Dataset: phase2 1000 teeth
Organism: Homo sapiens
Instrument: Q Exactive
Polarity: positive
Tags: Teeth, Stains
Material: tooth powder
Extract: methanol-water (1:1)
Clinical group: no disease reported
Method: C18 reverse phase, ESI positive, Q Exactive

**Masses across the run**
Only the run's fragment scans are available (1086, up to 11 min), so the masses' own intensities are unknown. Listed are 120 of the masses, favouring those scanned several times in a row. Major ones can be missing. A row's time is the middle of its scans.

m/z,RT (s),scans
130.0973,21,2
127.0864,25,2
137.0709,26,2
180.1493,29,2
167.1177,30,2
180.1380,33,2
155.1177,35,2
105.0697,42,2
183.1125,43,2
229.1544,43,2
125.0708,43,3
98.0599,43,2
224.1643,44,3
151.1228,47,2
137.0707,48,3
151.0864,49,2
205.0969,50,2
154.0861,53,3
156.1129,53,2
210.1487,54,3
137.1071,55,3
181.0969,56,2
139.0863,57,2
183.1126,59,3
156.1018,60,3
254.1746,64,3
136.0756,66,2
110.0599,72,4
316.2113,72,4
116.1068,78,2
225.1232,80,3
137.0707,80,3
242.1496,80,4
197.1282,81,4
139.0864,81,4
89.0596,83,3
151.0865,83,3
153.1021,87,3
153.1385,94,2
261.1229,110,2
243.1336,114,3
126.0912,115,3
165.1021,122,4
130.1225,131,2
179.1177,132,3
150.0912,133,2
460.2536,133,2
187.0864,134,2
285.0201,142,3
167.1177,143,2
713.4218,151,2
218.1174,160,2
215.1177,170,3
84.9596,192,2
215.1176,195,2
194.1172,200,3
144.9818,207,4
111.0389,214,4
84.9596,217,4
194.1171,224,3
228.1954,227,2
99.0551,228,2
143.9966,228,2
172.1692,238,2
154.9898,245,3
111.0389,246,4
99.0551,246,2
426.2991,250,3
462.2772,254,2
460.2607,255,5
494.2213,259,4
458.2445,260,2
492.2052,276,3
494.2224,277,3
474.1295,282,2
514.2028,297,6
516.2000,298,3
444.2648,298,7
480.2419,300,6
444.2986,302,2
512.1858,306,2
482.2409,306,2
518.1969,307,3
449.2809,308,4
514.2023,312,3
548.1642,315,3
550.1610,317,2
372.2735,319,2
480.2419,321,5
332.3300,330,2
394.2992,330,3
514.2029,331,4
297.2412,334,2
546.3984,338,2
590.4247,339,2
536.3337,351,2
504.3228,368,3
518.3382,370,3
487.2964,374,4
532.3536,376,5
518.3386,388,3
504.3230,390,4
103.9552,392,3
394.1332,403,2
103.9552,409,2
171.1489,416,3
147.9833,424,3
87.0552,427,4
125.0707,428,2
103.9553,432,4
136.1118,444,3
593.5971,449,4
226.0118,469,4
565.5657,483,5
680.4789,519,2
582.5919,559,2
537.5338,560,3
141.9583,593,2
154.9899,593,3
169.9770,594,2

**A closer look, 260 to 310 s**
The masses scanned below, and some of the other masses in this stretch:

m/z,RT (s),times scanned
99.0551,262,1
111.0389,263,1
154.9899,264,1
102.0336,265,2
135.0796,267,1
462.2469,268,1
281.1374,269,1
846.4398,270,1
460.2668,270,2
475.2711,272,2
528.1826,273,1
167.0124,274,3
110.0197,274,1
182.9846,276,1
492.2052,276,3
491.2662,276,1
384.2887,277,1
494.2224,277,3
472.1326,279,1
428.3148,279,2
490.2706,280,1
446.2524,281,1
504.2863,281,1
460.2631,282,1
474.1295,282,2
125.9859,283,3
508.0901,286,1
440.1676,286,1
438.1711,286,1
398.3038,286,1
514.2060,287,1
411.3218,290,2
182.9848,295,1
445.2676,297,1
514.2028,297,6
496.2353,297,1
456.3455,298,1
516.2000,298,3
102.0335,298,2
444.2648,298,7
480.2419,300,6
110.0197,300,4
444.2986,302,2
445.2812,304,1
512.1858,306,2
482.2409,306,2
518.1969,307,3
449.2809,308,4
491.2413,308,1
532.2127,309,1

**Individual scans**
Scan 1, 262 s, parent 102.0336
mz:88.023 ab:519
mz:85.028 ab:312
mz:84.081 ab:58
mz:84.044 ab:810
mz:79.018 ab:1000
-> No annotation.

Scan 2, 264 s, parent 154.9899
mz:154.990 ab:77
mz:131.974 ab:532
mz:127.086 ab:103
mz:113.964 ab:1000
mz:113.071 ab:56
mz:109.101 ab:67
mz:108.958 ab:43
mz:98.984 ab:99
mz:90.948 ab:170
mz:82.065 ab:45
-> Likely inorganic or metal-containing ion. Confidence 0.80.

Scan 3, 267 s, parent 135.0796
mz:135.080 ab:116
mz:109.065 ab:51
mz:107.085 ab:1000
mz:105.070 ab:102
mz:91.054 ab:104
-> Likely formula C9H10O ([M+H]+, ion C9H11O+). Confidence 0.88. Class: Benzene and substituted derivatives.
Peak formulas, by exact mass: m/z 91.054 C7H7+ (C2H4O lost); m/z 105.070 C8H9+ (CH2O lost); m/z 107.085 C8H11+ (CO lost); m/z 109.065 C7H9O+ (C2H2 lost); m/z 135.080 C9H11O+ (precursor)
Candidates for C9H10O [M+H]+, with the chance of each: 3,4-Dimethylbenzaldehyde, Cc1ccc(C=O)cc1C: 0.15; 2,4-Dimethylbenzaldehyde, Cc1ccc(C=O)c(C)c1: 0.07; 3,5-Dimethylbenzaldehyde, Cc1cc(C)cc(C=O)c1: 0.04; other: 0.74

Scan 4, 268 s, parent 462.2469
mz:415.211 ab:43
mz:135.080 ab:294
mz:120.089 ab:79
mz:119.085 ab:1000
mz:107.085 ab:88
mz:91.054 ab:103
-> Tentative composition C25H36NO7+. This ion alone may not settle the call. Confidence 0.77.
Peak formulas, by exact mass: m/z 91.054 C7H7+; m/z 107.085 C8H11+; m/z 119.085 C9H11+; m/z 135.080 C9H11O+; m/z 415.211 C24H31O6+ (CH5NO lost)

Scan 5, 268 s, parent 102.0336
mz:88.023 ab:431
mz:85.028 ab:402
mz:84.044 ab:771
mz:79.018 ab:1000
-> No confident match or formula.

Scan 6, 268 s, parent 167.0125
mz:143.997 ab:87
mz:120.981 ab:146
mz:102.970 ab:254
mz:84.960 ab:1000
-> Likely inorganic or metal-containing ion. Confidence 0.80.

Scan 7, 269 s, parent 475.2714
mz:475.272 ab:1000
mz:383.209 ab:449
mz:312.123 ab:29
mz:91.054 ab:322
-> Tentative composition C27H40ClN2O3+. Confidence 0.57.
Peak formulas, by exact mass: m/z 91.054 C7H7+; m/z 383.209 C20H32ClN2O3+ (C7H8 lost); m/z 475.272 C27H40ClN2O3+ (precursor)

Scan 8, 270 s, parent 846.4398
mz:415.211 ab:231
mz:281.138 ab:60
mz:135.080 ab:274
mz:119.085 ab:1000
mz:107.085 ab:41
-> Tentative composition C48H64NO12+. This ion alone may not settle the call. Confidence 0.61.
Peak formulas, by exact mass: m/z 107.085 C8H11+; m/z 119.085 C9H11+; m/z 135.080 C9H11O+; m/z 281.138 C15H21O5+; m/z 415.211 C24H31O6+

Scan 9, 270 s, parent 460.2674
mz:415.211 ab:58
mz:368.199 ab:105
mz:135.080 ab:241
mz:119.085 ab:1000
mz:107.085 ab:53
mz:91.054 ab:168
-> [M+Na]+ of C25H35N5O2; best candidate, uncertain: N=C(N)c1ccc(OCCCC2CCN(CCCOc3ccc(C(=N)N)cc3)CC2)cc1. A better scan would help confirm this. Confidence 0.61.
Peak formulas, by exact mass: m/z 91.054 C7H7+; m/z 107.085 C8H11+; m/z 119.085 C9H11+; m/z 135.080 C9H11O+; m/z 415.211 C23H28N4NaO2+ (C2H7N lost)
Candidates for C25H35N5O2 [M+Na]+, with the chance of each: N=C(N)c1ccc(OCCCC2CCN(CCCOc3ccc(C(=N)N)cc3)CC2)cc1: 0.61; other: 0.39

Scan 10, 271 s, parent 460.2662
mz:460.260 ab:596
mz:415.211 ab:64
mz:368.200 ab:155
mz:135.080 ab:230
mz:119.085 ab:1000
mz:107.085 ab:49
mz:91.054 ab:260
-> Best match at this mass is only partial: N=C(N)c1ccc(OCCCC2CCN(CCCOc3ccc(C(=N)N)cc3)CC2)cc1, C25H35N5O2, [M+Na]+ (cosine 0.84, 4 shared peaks). Small ions: 135.080 C9H11O+, 119.085 C9H11+, 91.054 C7H7+. Commonly read as 91.054 (benzyl or tropylium), though other structures fit.

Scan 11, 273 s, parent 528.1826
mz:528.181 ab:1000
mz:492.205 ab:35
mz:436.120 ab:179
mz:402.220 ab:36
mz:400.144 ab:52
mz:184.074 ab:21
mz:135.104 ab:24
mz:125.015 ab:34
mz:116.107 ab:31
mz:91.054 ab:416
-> Small ions: 116.107 C6H14NO+, 91.054 C7H7+. Commonly read as 91.054 (benzyl or tropylium), though other structures fit.

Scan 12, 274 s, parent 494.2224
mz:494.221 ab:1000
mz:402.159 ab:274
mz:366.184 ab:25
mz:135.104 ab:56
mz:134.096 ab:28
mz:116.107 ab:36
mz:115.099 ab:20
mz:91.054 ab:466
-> Small ions: 134.096 C9H12N+, 116.107 C6H14NO+, 91.054 C7H7+. Commonly read as 91.054 (benzyl or tropylium), though other structures fit.

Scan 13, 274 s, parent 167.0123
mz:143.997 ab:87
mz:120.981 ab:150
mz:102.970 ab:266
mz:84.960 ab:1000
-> Likely inorganic or metal-containing ion. Confidence 0.80.

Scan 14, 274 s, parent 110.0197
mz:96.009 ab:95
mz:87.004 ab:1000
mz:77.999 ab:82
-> Likely inorganic or metal-containing ion. A better scan would help confirm this. Confidence 0.90.

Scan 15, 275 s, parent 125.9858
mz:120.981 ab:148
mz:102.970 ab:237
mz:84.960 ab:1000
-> Reads as calcium adduct ion (CaC3H4NO2+). Confidence 0.65.

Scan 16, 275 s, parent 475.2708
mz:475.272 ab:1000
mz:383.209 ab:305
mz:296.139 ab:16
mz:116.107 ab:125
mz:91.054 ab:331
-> Tentative composition C27H40ClN2O3+. Confidence 0.57.
Peak formulas, by exact mass: m/z 91.054 C7H7+; m/z 116.107 C6H14NO+; m/z 383.209 C20H32ClN2O3+ (C7H8 lost); m/z 475.272 C27H40ClN2O3+ (precursor)

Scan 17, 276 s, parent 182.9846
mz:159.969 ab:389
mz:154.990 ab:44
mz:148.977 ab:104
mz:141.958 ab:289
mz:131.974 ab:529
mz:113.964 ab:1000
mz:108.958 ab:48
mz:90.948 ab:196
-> Likely inorganic or metal-containing ion. Confidence 0.80.

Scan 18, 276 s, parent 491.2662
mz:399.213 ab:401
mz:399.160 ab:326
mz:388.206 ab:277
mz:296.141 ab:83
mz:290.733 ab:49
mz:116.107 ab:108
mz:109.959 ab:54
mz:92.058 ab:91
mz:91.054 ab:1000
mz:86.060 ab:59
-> Small ions: 116.107 C6H14NO+, 91.054 C7H7+, 86.060 C4H8NO+. Commonly read as 91.054 (benzyl or tropylium), though other structures fit.

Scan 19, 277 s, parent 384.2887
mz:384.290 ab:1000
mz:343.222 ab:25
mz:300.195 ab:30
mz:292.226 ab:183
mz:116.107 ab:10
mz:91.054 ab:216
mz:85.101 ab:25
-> The ion is C25H38NO2+. Confidence 1.00. Class: Benzene and substituted derivatives.
Peak formulas, by exact mass: m/z 85.101 C6H13+; m/z 91.054 C7H7+; m/z 116.107 C6H14NO+; m/z 292.226 C18H30NO2+ (C7H8 lost); m/z 300.195 C19H26NO2+ (C6H12 lost); m/z 384.290 C25H38NO2+ (precursor)

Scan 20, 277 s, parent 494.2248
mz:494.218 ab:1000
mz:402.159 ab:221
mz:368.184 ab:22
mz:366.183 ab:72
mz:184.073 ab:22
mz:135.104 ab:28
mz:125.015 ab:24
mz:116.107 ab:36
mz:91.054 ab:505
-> Small ions: 116.107 C6H14NO+, 91.054 C7H7+. Commonly read as 91.054 (benzyl or tropylium), though other structures fit.

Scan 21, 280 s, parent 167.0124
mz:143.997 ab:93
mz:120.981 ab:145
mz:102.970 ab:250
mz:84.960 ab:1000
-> Likely inorganic or metal-containing ion. Confidence 0.80.

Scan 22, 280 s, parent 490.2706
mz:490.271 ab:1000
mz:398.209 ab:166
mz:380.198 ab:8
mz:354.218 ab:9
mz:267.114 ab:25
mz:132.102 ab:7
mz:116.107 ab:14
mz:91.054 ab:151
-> Candidate ion formulas, none certain: C27H41NO5P+, score 0.44. Small ions: 116.107 C6H14NO+, 91.054 C7H7+. Commonly read as 91.054 (benzyl or tropylium), though other structures fit.

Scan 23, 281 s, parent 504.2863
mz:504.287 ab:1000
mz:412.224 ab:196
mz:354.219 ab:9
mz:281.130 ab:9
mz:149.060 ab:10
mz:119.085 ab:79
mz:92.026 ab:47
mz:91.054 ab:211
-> Candidate ion formulas, none certain: C28H43NO5P+, score 0.37. Small ions: 119.085 C9H11+, 91.054 C7H7+. Commonly read as 91.054 (benzyl or tropylium), though other structures fit.

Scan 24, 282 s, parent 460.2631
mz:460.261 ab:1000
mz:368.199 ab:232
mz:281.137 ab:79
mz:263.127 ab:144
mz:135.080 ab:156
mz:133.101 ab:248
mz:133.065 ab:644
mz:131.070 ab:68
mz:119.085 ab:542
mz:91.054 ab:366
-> Small ions: 135.080 C9H11O+, 133.101 C10H13+, 131.070 C6H11O3+, 119.085 C9H11+, 91.054 C7H7+. Commonly read as 91.054 (benzyl or tropylium), though other structures fit.

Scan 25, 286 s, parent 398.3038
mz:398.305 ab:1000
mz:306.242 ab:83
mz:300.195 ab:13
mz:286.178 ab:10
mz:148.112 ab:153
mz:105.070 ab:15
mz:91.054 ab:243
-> Likely formula C26H40NO2 ([M]+, ion C26H40NO2+). Confidence 0.74.
Peak formulas, by exact mass: m/z 91.054 C7H7+; m/z 105.070 C8H9+; m/z 148.112 C10H14N+; m/z 300.195 C19H26NO2+ (C7H14 lost); m/z 306.242 C19H32NO2+ (C7H8 lost); m/z 398.305 C26H40NO2+ (precursor)
Candidates for C26H40NO2 [M]+, with the chance of each: CC(C)CC(C)(C)c1ccc(OCCOCC[N+](C)(C)Cc2ccccc2)cc1: 0.24; other: 0.76

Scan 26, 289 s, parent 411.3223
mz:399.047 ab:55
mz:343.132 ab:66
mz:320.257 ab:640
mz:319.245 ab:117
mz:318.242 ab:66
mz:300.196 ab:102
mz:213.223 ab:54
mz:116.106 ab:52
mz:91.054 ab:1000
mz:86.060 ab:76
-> Tentative composition C23H43N2O4+. A better scan would help confirm this. Confidence 0.68.
Peak formulas, by exact mass: m/z 86.060 C4H8NO+; m/z 91.054 C7H7+; m/z 116.106 C6H14NO+; m/z 318.242 C20H32NO2+; m/z 320.257 C20H34NO2+ (C3H9NO2 lost)

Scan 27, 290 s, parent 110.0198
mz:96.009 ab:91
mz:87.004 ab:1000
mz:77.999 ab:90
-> Likely inorganic or metal-containing ion. A better scan would help confirm this. Confidence 0.90.

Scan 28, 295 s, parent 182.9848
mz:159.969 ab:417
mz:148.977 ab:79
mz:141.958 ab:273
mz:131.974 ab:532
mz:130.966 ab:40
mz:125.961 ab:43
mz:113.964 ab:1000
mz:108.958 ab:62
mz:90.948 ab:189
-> Likely inorganic or metal-containing ion. Confidence 0.80.

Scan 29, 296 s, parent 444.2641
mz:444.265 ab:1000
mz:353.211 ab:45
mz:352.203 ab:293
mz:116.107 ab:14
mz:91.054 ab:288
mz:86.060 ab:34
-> Candidate ion formulas, none certain: C28H34N3O2+, score 0.84. The first would be C28H33N3O2 as [M+H]+. Assuming C28H34N3O2+: peaks explained: 352.203 C21H26N3O2+, 116.107 C6H14NO+, 91.054 C7H7+, 86.060 C4H8NO+.

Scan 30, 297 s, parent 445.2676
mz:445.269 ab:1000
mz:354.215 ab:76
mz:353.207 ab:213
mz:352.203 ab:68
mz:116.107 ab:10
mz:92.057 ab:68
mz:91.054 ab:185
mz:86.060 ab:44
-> Candidate ion formulas, none certain: C25H37N2O5+, score 0.13. Small ions: 91.054 C7H7+, 86.060 C4H8NO+. Commonly read as 91.054 (benzyl or tropylium), though other structures fit.

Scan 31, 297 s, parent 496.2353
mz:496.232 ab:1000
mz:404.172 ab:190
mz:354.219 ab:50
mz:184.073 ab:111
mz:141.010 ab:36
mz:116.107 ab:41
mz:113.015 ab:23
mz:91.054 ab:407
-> Candidate ion formulas, none certain: C28H35ClN3O3+, score 0.19. Small ions: 116.107 C6H14NO+, 91.054 C7H7+. Commonly read as 91.054 (benzyl or tropylium), though other structures fit.

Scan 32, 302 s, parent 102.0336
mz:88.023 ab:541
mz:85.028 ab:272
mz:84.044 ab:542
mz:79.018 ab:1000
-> Unassigned.

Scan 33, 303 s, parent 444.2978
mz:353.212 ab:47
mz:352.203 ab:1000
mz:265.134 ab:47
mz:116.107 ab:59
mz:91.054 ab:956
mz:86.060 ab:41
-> Candidate ion formulas, none certain: C27H39N3NaO+, score 0.10. Small ions: 116.107 C6H14NO+, 91.054 C7H7+. Commonly read as 91.054 (benzyl or tropylium), though other structures fit.

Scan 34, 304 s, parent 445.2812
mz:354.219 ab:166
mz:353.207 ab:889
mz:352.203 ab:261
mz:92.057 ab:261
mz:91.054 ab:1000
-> Candidate ion formulas, none certain: C22H42N2O5P+, score 0.58. The first would be C22H41N2O5P as [M+H]+. Assuming C22H42N2O5P+: fragment formulas: 354.219 C19H33NO3P+, 352.203 C19H31NO3P+, 91.054 C7H7+. Mass differences fit C3H9NO2 to 354.219.

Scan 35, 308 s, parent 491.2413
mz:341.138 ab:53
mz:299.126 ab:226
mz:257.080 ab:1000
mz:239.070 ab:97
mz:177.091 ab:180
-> Likely formula C30H34O6 ([M+H]+, ion C30H35O6+). Confidence 0.76.
Peak formulas, by exact mass: m/z 177.091 C11H13O2+; m/z 239.070 C15H11O3+; m/z 257.080 C15H13O4+; m/z 299.126 C18H19O4+ (C12H16O2 lost); m/z 341.138 C20H21O5+ (C10H14O lost)

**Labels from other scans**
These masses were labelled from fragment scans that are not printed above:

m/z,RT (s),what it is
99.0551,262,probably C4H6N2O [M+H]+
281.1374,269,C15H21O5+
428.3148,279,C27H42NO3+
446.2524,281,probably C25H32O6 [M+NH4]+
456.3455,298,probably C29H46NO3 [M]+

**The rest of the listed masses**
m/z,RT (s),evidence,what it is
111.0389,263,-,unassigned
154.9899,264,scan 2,probably an inorganic or metal-containing ion
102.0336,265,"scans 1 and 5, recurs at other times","unassigned (perhaps background, or a peak's tail)"
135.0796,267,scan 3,probably C9H10O [M+H]+
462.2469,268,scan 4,tentatively C25H36NO7+
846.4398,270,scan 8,tentatively C48H64NO12+
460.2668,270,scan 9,"tentatively N=C(N)c1ccc(OCCCC2CCN(CCCOc3ccc(C(=N)N)cc3)CC2)cc1, C25H35N5O2 [M+Na]+"
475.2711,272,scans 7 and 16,tentatively C27H40ClN2O3+
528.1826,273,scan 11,unassigned
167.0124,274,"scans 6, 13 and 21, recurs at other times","probably an inorganic or metal-containing ion (perhaps background, or a peak's tail)"
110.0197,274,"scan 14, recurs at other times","probably an inorganic or metal-containing ion (perhaps background, or a peak's tail)"
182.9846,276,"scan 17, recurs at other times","probably an inorganic or metal-containing ion (perhaps background, or a peak's tail)"
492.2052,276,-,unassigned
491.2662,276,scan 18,unassigned
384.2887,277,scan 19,C25H38NO2+
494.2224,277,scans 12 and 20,unassigned
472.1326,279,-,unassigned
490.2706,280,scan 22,unassigned
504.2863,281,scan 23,unassigned
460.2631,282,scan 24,unassigned
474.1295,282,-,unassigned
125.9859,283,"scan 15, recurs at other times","probably a calcium adduct ion (perhaps background, or a peak's tail)"
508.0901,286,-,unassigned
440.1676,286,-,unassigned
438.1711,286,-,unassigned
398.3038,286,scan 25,probably C26H40NO2 [M]+
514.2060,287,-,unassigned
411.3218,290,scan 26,tentatively C23H43N2O4+
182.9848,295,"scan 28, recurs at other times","probably an inorganic or metal-containing ion (perhaps background, or a peak's tail)"
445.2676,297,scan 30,unassigned
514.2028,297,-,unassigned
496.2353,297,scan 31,unassigned
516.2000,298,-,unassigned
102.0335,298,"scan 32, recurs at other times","unassigned (perhaps background, or a peak's tail)"
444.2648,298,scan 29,unassigned
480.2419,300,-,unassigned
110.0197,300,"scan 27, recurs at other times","probably an inorganic or metal-containing ion (perhaps background, or a peak's tail)"
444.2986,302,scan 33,unassigned
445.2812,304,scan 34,unassigned
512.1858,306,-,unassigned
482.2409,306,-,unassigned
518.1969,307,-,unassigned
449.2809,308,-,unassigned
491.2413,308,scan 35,probably C30H34O6 [M+H]+
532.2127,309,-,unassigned